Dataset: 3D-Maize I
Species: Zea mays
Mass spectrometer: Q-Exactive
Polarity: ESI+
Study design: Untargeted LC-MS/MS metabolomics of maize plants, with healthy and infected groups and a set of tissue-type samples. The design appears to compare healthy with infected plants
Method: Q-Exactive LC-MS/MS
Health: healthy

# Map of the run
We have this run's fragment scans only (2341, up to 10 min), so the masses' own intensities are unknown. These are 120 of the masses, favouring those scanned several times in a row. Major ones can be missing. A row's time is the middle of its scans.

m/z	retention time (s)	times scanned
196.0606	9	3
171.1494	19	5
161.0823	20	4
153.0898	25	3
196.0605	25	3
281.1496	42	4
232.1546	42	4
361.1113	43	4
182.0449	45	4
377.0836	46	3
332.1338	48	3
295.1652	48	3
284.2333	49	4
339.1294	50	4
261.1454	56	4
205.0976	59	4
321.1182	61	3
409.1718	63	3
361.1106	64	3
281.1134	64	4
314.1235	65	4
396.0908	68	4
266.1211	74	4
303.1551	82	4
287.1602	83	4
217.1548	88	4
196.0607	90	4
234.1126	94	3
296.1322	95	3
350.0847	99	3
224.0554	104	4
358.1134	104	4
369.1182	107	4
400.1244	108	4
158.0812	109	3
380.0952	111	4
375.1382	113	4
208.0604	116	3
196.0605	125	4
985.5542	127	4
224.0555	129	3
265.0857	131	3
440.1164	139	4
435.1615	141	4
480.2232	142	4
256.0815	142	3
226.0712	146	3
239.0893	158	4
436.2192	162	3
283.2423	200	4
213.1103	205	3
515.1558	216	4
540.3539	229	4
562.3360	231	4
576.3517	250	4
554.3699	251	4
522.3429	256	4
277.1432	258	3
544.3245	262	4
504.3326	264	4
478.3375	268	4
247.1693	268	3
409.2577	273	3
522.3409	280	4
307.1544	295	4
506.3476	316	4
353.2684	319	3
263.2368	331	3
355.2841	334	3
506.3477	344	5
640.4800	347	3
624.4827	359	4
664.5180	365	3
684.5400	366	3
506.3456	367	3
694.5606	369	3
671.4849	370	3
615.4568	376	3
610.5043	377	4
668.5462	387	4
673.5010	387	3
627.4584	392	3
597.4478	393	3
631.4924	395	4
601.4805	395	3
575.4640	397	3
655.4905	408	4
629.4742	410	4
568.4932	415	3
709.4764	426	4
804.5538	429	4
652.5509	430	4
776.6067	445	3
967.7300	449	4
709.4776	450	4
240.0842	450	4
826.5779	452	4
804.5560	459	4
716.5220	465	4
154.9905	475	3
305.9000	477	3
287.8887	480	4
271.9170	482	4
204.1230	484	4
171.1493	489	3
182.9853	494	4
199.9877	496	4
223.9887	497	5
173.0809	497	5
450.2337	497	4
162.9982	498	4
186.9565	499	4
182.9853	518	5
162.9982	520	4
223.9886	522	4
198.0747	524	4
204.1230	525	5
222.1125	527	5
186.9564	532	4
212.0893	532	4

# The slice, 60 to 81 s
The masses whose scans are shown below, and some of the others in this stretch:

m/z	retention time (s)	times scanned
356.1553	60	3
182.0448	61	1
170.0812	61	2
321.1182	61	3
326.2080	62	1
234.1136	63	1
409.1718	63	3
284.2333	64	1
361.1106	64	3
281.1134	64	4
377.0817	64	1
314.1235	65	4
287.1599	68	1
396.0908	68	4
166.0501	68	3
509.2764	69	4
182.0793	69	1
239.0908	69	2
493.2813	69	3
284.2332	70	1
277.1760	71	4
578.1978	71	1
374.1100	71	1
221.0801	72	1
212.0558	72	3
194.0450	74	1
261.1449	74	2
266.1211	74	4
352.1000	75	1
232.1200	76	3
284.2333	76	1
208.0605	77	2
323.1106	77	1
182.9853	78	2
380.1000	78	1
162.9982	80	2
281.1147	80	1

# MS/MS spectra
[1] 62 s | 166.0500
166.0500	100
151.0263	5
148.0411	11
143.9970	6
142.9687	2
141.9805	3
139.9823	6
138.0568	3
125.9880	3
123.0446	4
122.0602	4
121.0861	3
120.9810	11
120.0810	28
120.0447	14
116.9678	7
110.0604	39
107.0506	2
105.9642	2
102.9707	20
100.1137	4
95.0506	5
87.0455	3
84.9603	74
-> Best ion formula, uncertain: C8H8NO3+.

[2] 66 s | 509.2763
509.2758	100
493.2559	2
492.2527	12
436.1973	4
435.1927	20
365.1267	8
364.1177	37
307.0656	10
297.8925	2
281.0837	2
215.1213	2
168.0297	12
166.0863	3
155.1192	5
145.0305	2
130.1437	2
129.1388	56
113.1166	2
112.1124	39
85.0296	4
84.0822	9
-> C28H37N4O5+; most likely C28H36N4O5 as [M+H]+. No structure assigned.
Peak formulas, by exact mass:
  85.0296 = C4H5O2+
  112.1124 = C7H14N+
  129.1388 = C7H17N2+
  155.1192 = C8H15N2O+
  166.0863 = C9H12NO2+
  168.0297 = C7H6NO4+
  435.1927 = C25H27N2O5+ (loss of C3H10N2)
  509.2758 = precursor

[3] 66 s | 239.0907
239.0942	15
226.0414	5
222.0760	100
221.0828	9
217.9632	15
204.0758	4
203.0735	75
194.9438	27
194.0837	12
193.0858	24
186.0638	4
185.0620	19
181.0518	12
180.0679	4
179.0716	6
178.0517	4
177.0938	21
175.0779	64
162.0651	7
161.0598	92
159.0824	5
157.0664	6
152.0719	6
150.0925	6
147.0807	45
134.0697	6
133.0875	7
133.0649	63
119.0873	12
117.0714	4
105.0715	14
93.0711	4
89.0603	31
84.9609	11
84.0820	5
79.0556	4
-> C12H15O5+; most likely C12H14O5 as [M+H]+. No structure assigned.

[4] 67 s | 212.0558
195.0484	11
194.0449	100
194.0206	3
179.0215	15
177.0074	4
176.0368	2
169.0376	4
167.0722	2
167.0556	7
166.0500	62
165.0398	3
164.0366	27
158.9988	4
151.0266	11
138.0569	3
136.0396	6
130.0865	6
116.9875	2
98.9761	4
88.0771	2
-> [M+H]+ of C9H9NO5, probably DIMBOA, COc1ccc2c(c1)OC(O)C(=O)N2O.
Possible structures for C9H9NO5 [M+H]+ (probability):
  DIMBOA, COc1ccc2c(c1)OC(O)C(=O)N2O: 0.79
  none of these: 0.21
Peak formulas, by exact mass:
  136.0396 = C7H6NO2+ (loss of C2H4O3)
  151.0266 = C7H5NO3+•
  166.0500 = C8H8NO3+ (loss of CH2O2)
  179.0215 = C8H5NO4+•
  194.0449 = C9H8NO4+ (loss of H2O)

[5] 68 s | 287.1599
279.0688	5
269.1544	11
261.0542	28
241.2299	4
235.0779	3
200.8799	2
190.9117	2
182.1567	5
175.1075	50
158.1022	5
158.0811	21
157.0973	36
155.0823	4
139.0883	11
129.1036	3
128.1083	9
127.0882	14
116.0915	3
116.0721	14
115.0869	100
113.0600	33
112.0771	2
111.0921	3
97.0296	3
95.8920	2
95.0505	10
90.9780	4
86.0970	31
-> C13H23N2O5+; most likely C13H22N2O5 as [M+H]+. No structure assigned. Likely class: Carboxylic acids and derivatives.
Possible structures for C13H22N2O5 [M+H]+ (probability):
  CC(=O)NC(CCCNC(=O)C=C(C)CCO)C(=O)O (in silico): 0.16
  CC(=O)CCCC(=O)NCCCC(NC(C)=O)C(=O)O (in silico): 0.03
  none of these: 0.81
Peak formulas, by exact mass:
  86.0970 = C5H12N+
  113.0600 = C6H9O2+
  115.0869 = C5H11N2O+
  157.0973 = C7H13N2O2+
  158.0811 = C7H12NO3+
  175.1075 = C7H15N2O3+

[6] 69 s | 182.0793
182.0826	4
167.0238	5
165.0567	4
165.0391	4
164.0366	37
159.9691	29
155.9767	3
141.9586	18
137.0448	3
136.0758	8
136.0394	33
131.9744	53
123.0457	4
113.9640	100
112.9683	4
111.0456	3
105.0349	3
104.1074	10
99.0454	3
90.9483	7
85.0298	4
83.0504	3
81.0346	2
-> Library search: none. No confident formula.

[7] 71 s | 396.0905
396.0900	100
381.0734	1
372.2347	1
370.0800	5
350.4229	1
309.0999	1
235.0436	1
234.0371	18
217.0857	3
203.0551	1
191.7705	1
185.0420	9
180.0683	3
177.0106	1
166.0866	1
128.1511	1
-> [M+Na]+ of C15H19NO10; a weak lead is DIMBOA + O-Hex, COc1ccc2c(c1)OC(OC1OC(CO)C(O)C(O)C1O)C(=O)N2O or something close to it. This scan alone may not settle the call.
Peak formulas, by exact mass:
  166.0866 = C9H12NO2+
  185.0420 = C6H10NaO5+
  203.0551 = C8H11O6+
  217.0857 = C13H13O3+
  234.0371 = C9H9NNaO5+
  235.0436 = C6H12NaO8+
  396.0900 = precursor

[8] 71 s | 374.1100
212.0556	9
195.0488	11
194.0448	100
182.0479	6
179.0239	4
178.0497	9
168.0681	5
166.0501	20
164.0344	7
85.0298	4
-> Appears at about the same time as scan 7, and together they fit one molecule, C15H19NO10, as [M+Na]+ there and [M+H]+ here. Likely DIMBOA + O-Hex, COc1ccc2c(c1)OC(OC1OC(CO)C(O)C(O)C1O)C(=O)N2O or a close isomer (C15H19NO10, [M+H]+).
Peak formulas, by exact mass:
  164.0344 = C8H6NO3+
  166.0501 = C8H8NO3+
  178.0497 = C9H8NO3+
  194.0448 = C9H8NO4+
  212.0556 = C9H10NO5+

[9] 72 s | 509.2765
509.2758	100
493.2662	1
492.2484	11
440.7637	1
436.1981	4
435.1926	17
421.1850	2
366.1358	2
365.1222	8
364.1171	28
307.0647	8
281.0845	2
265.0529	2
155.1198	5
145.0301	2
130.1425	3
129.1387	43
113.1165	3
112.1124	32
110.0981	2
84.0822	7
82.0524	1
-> C28H37N4O5+; most likely C28H36N4O5 as [M+H]+. No structure assigned.
Peak formulas, by exact mass:
  112.1124 = C7H14N+
  129.1387 = C7H17N2+
  364.1171 = C19H16N4O4+•
  366.1358 = C21H20NO5+
  435.1926 = C25H27N2O5+ (loss of C3H10N2)
  492.2484 = C28H34N3O5+ (loss of NH3)
  509.2758 = precursor

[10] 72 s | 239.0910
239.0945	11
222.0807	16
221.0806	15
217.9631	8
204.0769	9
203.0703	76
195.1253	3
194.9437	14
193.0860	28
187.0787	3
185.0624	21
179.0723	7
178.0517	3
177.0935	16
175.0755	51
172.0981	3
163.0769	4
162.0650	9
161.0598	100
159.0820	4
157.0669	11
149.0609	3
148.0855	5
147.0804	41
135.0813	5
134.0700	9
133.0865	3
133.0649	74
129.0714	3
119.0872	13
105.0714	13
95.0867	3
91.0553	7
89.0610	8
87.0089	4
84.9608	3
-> C12H15O5+; most likely C12H14O5 as [M+H]+. No structure assigned.
Peak formulas, by exact mass:
  91.0553 = C7H7+
  133.0649 = C9H9O+
  135.0813 = C9H11O+
  147.0804 = C10H11O+ (loss of C2H4O4)
  161.0598 = C10H9O2+ (loss of C2H6O3)
  175.0755 = C11H11O2+ (loss of CH2O2 + H2O)
  193.0860 = C11H13O3+ (loss of CH2O2)
  203.0703 = C12H11O3+ (loss of 2 H2O)
  221.0806 = C12H13O4+ (loss of H2O)
  239.0945 = precursor

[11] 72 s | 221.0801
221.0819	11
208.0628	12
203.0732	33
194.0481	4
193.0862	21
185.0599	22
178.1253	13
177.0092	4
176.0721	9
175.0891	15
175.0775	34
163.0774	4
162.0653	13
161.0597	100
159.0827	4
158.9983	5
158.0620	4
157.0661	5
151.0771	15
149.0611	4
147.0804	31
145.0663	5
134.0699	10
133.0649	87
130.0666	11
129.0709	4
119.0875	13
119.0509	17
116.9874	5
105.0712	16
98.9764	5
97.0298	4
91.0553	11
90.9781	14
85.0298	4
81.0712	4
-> Appears at about the same time as scan 3, and the two masses fit one molecule, C12H14O5, as [M+H]+ there and [M+H-H2O]+ here. So this ion is probably C12H13O4+.
Peak formulas, by exact mass:
  91.0553 = C7H7+
  133.0649 = C9H9O+ (loss of C3H4O3)
  147.0804 = C10H11O+ (loss of C2H2O3)
  157.0661 = C11H9O+ (loss of CH2O2 + H2O)
  161.0597 = C10H9O2+ (loss of C2H4O2)
  185.0599 = C12H9O2+ (loss of 2 H2O)
  193.0862 = C11H13O3+ (loss of CO)
  221.0819 = precursor

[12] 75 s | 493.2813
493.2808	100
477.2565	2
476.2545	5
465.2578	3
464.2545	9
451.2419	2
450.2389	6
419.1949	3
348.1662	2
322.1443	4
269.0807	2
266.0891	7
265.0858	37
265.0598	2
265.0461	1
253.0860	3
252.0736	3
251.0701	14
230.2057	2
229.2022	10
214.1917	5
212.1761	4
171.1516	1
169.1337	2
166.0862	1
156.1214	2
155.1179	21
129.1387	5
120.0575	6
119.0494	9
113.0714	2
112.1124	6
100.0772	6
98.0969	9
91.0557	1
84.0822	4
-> [M+H]+ of C28H36N4O4; a weak lead is O=C1C2c3cc(ccc3OC2c2ccc(O)cc2)C2CC(O)=NCCCN1CCCCNCCCN2 or something close to it. Likely class: 2-arylbenzofuran flavonoids.
Possible structures for C28H36N4O4 [M+H]+ (probability):
  O=C1C2c3cc(ccc3OC2c2ccc(O)cc2)C2CC(O)=NCCCN1CCCCNCCCN2: 0.35
  O=C1CC2NCCCNCCCCN(CCCN1)C(=O)C=Cc1ccc(O)c(c1)Oc1ccc2cc1: 0.12
  O=C1CC2NCCCNCCCCN(CCCN1)C(=O)C1c3c(cccc32)OC1c1ccc(O)cc1: 0.11
  O=C1CC2NCCCCNCCCN(CCCN1)C(=O)C1c3cc2ccc3OC1c1ccc(O)cc1: 0.06
  none of these: 0.36
Peak formulas, by exact mass:
  98.0969 = C6H12N+
  112.1124 = C7H14N+
  113.0714 = C5H9N2O+
  119.0494 = C8H7O+
  120.0575 = C8H8O+•
  129.1387 = C7H17N2+
  155.1179 = C8H15N2O+
  169.1337 = C9H17N2O+
  212.1761 = C11H22N3O+
  214.1917 = C11H24N3O+
  229.2022 = C11H25N4O+
  251.0701 = C16H11O3+
  253.0860 = C16H13O3+
  265.0858 = C17H13O3+
  269.0807 = C16H13O4+
  322.1443 = C20H20NO3+
  450.2389 = C26H32N3O4+ (loss of C2H5N)
  464.2545 = C27H34N3O4+ (loss of CH3N)
  476.2545 = C28H34N3O4+ (loss of NH3)
  493.2808 = precursor

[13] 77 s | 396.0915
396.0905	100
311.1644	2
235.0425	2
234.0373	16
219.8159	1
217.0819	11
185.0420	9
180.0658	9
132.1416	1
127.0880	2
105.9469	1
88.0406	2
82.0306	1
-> Appears at about the same time as scan 8, and together they fit one molecule, C15H19NO10, as [M+H]+ there and [M+Na]+ here. [M+Na]+ of C15H19NO10; a weak lead is DIMBOA + O-Hex, COc1ccc2c(c1)OC(OC1OC(CO)C(O)C(O)C1O)C(=O)N2O or something close to it. This scan alone may not settle the call.
Peak formulas, by exact mass:
  180.0658 = C9H10NO3+
  185.0420 = C6H10NaO5+
  234.0373 = C9H9NNaO5+
  396.0905 = precursor

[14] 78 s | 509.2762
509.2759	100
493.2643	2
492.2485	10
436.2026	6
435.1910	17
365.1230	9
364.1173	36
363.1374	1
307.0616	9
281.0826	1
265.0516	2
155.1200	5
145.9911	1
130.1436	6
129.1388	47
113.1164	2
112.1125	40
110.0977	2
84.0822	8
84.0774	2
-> C28H37N4O5+; most likely C28H36N4O5 as [M+H]+. No structure assigned.
Peak formulas, by exact mass:
  112.1125 = C7H14N+
  129.1388 = C7H17N2+
  307.0616 = C18H11O5+
  435.1910 = C25H27N2O5+ (loss of C3H10N2)
  492.2485 = C28H34N3O5+ (loss of NH3)
  509.2759 = precursor

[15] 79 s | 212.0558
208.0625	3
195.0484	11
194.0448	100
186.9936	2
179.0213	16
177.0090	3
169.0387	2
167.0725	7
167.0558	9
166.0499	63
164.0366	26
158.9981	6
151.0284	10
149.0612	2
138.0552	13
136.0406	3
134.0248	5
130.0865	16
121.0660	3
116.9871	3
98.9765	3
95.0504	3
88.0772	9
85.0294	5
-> C9H10NO5+; most likely C9H9NO5 as [M+H]+. No structure assigned. This scan alone may not settle the call.
Possible structures for C9H9NO5 [M+H]+ (probability):
  DIMBOA, COc1ccc2c(c1)OC(O)C(=O)N2O: 0.45
  N-hydroxy-N-(2-hydroxy-4-methoxyphenyl)-2-oxoacetamide, COc1ccc(N(O)C(=O)C=O)c(O)c1: 0.04
  none of these: 0.51
Peak formulas, by exact mass:
  85.0294 = C4H5O2+
  134.0248 = C7H4NO2+ (loss of C2H6O3)
  138.0552 = C7H8NO2+ (loss of C2H2O3)
  166.0499 = C8H8NO3+ (loss of CH2O2)
  179.0213 = C8H5NO4+•
  194.0448 = C9H8NO4+ (loss of H2O)

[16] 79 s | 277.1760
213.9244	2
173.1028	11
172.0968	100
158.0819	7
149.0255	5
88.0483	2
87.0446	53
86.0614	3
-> Best ion formula, uncertain: C12H25N2O5+.
Peak formulas, by exact mass:
  87.0446 = C4H7O2+
  158.0819 = C7H12NO3+
  172.0968 = C8H14NO3+

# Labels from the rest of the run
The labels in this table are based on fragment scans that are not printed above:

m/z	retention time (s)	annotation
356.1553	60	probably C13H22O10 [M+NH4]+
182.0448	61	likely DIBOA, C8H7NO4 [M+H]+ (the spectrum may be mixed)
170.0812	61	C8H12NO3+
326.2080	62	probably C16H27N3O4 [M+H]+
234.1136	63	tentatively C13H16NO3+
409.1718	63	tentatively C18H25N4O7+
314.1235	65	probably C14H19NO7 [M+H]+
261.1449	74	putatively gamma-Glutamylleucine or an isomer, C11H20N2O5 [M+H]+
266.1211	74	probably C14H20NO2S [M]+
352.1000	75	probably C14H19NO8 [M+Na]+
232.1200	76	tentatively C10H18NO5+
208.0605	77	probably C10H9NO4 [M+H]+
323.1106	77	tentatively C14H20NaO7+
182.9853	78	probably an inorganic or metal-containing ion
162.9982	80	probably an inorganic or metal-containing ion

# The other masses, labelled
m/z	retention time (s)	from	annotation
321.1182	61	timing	probably [M+H-H2O]+ of the molecule that gives 356.1553 (C13H22O10)
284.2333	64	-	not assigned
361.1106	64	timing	probably [M+Na]+ of the molecule that gives 356.1553 (C13H22O10)
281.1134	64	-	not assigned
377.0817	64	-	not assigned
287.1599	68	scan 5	probably C13H22N2O5 [M+H]+
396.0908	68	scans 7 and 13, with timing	probably [M+Na]+ of the molecule that gives 374.1100 (likely DIMBOA + O-Hex or an isomer)
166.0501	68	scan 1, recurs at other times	tentatively C8H8NO3+ (perhaps background, or a peak's tail)
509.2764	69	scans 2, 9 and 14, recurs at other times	probably C28H36N4O5 [M+H]+ (perhaps background, or a peak's tail)
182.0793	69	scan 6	not assigned
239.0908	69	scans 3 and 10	probably C12H14O5 [M+H]+
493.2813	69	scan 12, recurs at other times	tentatively O=C1C2c3cc(ccc3OC2c2ccc(O)cc2)C2CC(O)=NCCCN1CCCCNCCCN2 or an isomer, C28H36N4O4 [M+H]+ (perhaps background, or a peak's tail)
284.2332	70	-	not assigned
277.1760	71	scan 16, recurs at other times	tentatively C12H25N2O5+ (perhaps background, or a peak's tail)
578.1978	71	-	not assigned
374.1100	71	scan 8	likely DIMBOA + O-Hex or an isomer, C15H19NO10 [M+H]+
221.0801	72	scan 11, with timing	probably [M+H-H2O]+ of the molecule that gives 239.0908 (C12H14O5)
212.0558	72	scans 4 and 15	likely DIMBOA, C9H9NO5 [M+H]+
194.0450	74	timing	probably [M+H-H2O]+ of the molecule that gives 212.0558 (likely DIMBOA)
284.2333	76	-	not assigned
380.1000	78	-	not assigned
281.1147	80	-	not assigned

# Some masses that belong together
- At 60 s, 3 masses probably come from one molecule, C13H22O10: 356.1553 [M+NH4]+, 361.1106 [M+Na]+ and 321.1182 [M+H-H2O]+.
- At 69 s, 2 masses probably come from one molecule, C12H14O5: 239.0908 [M+H]+ and 221.0801 [M+H-H2O]+.
- At 71 s, 2 masses probably come from one molecule, likely DIMBOA + O-Hex or an isomer (C15H19NO10): 374.1100 [M+H]+ and 396.0908 [M+Na]+.
- At 72 s, 2 masses probably come from one molecule, likely DIMBOA (C9H9NO5): 212.0558 [M+H]+ and 194.0450 [M+H-H2O]+.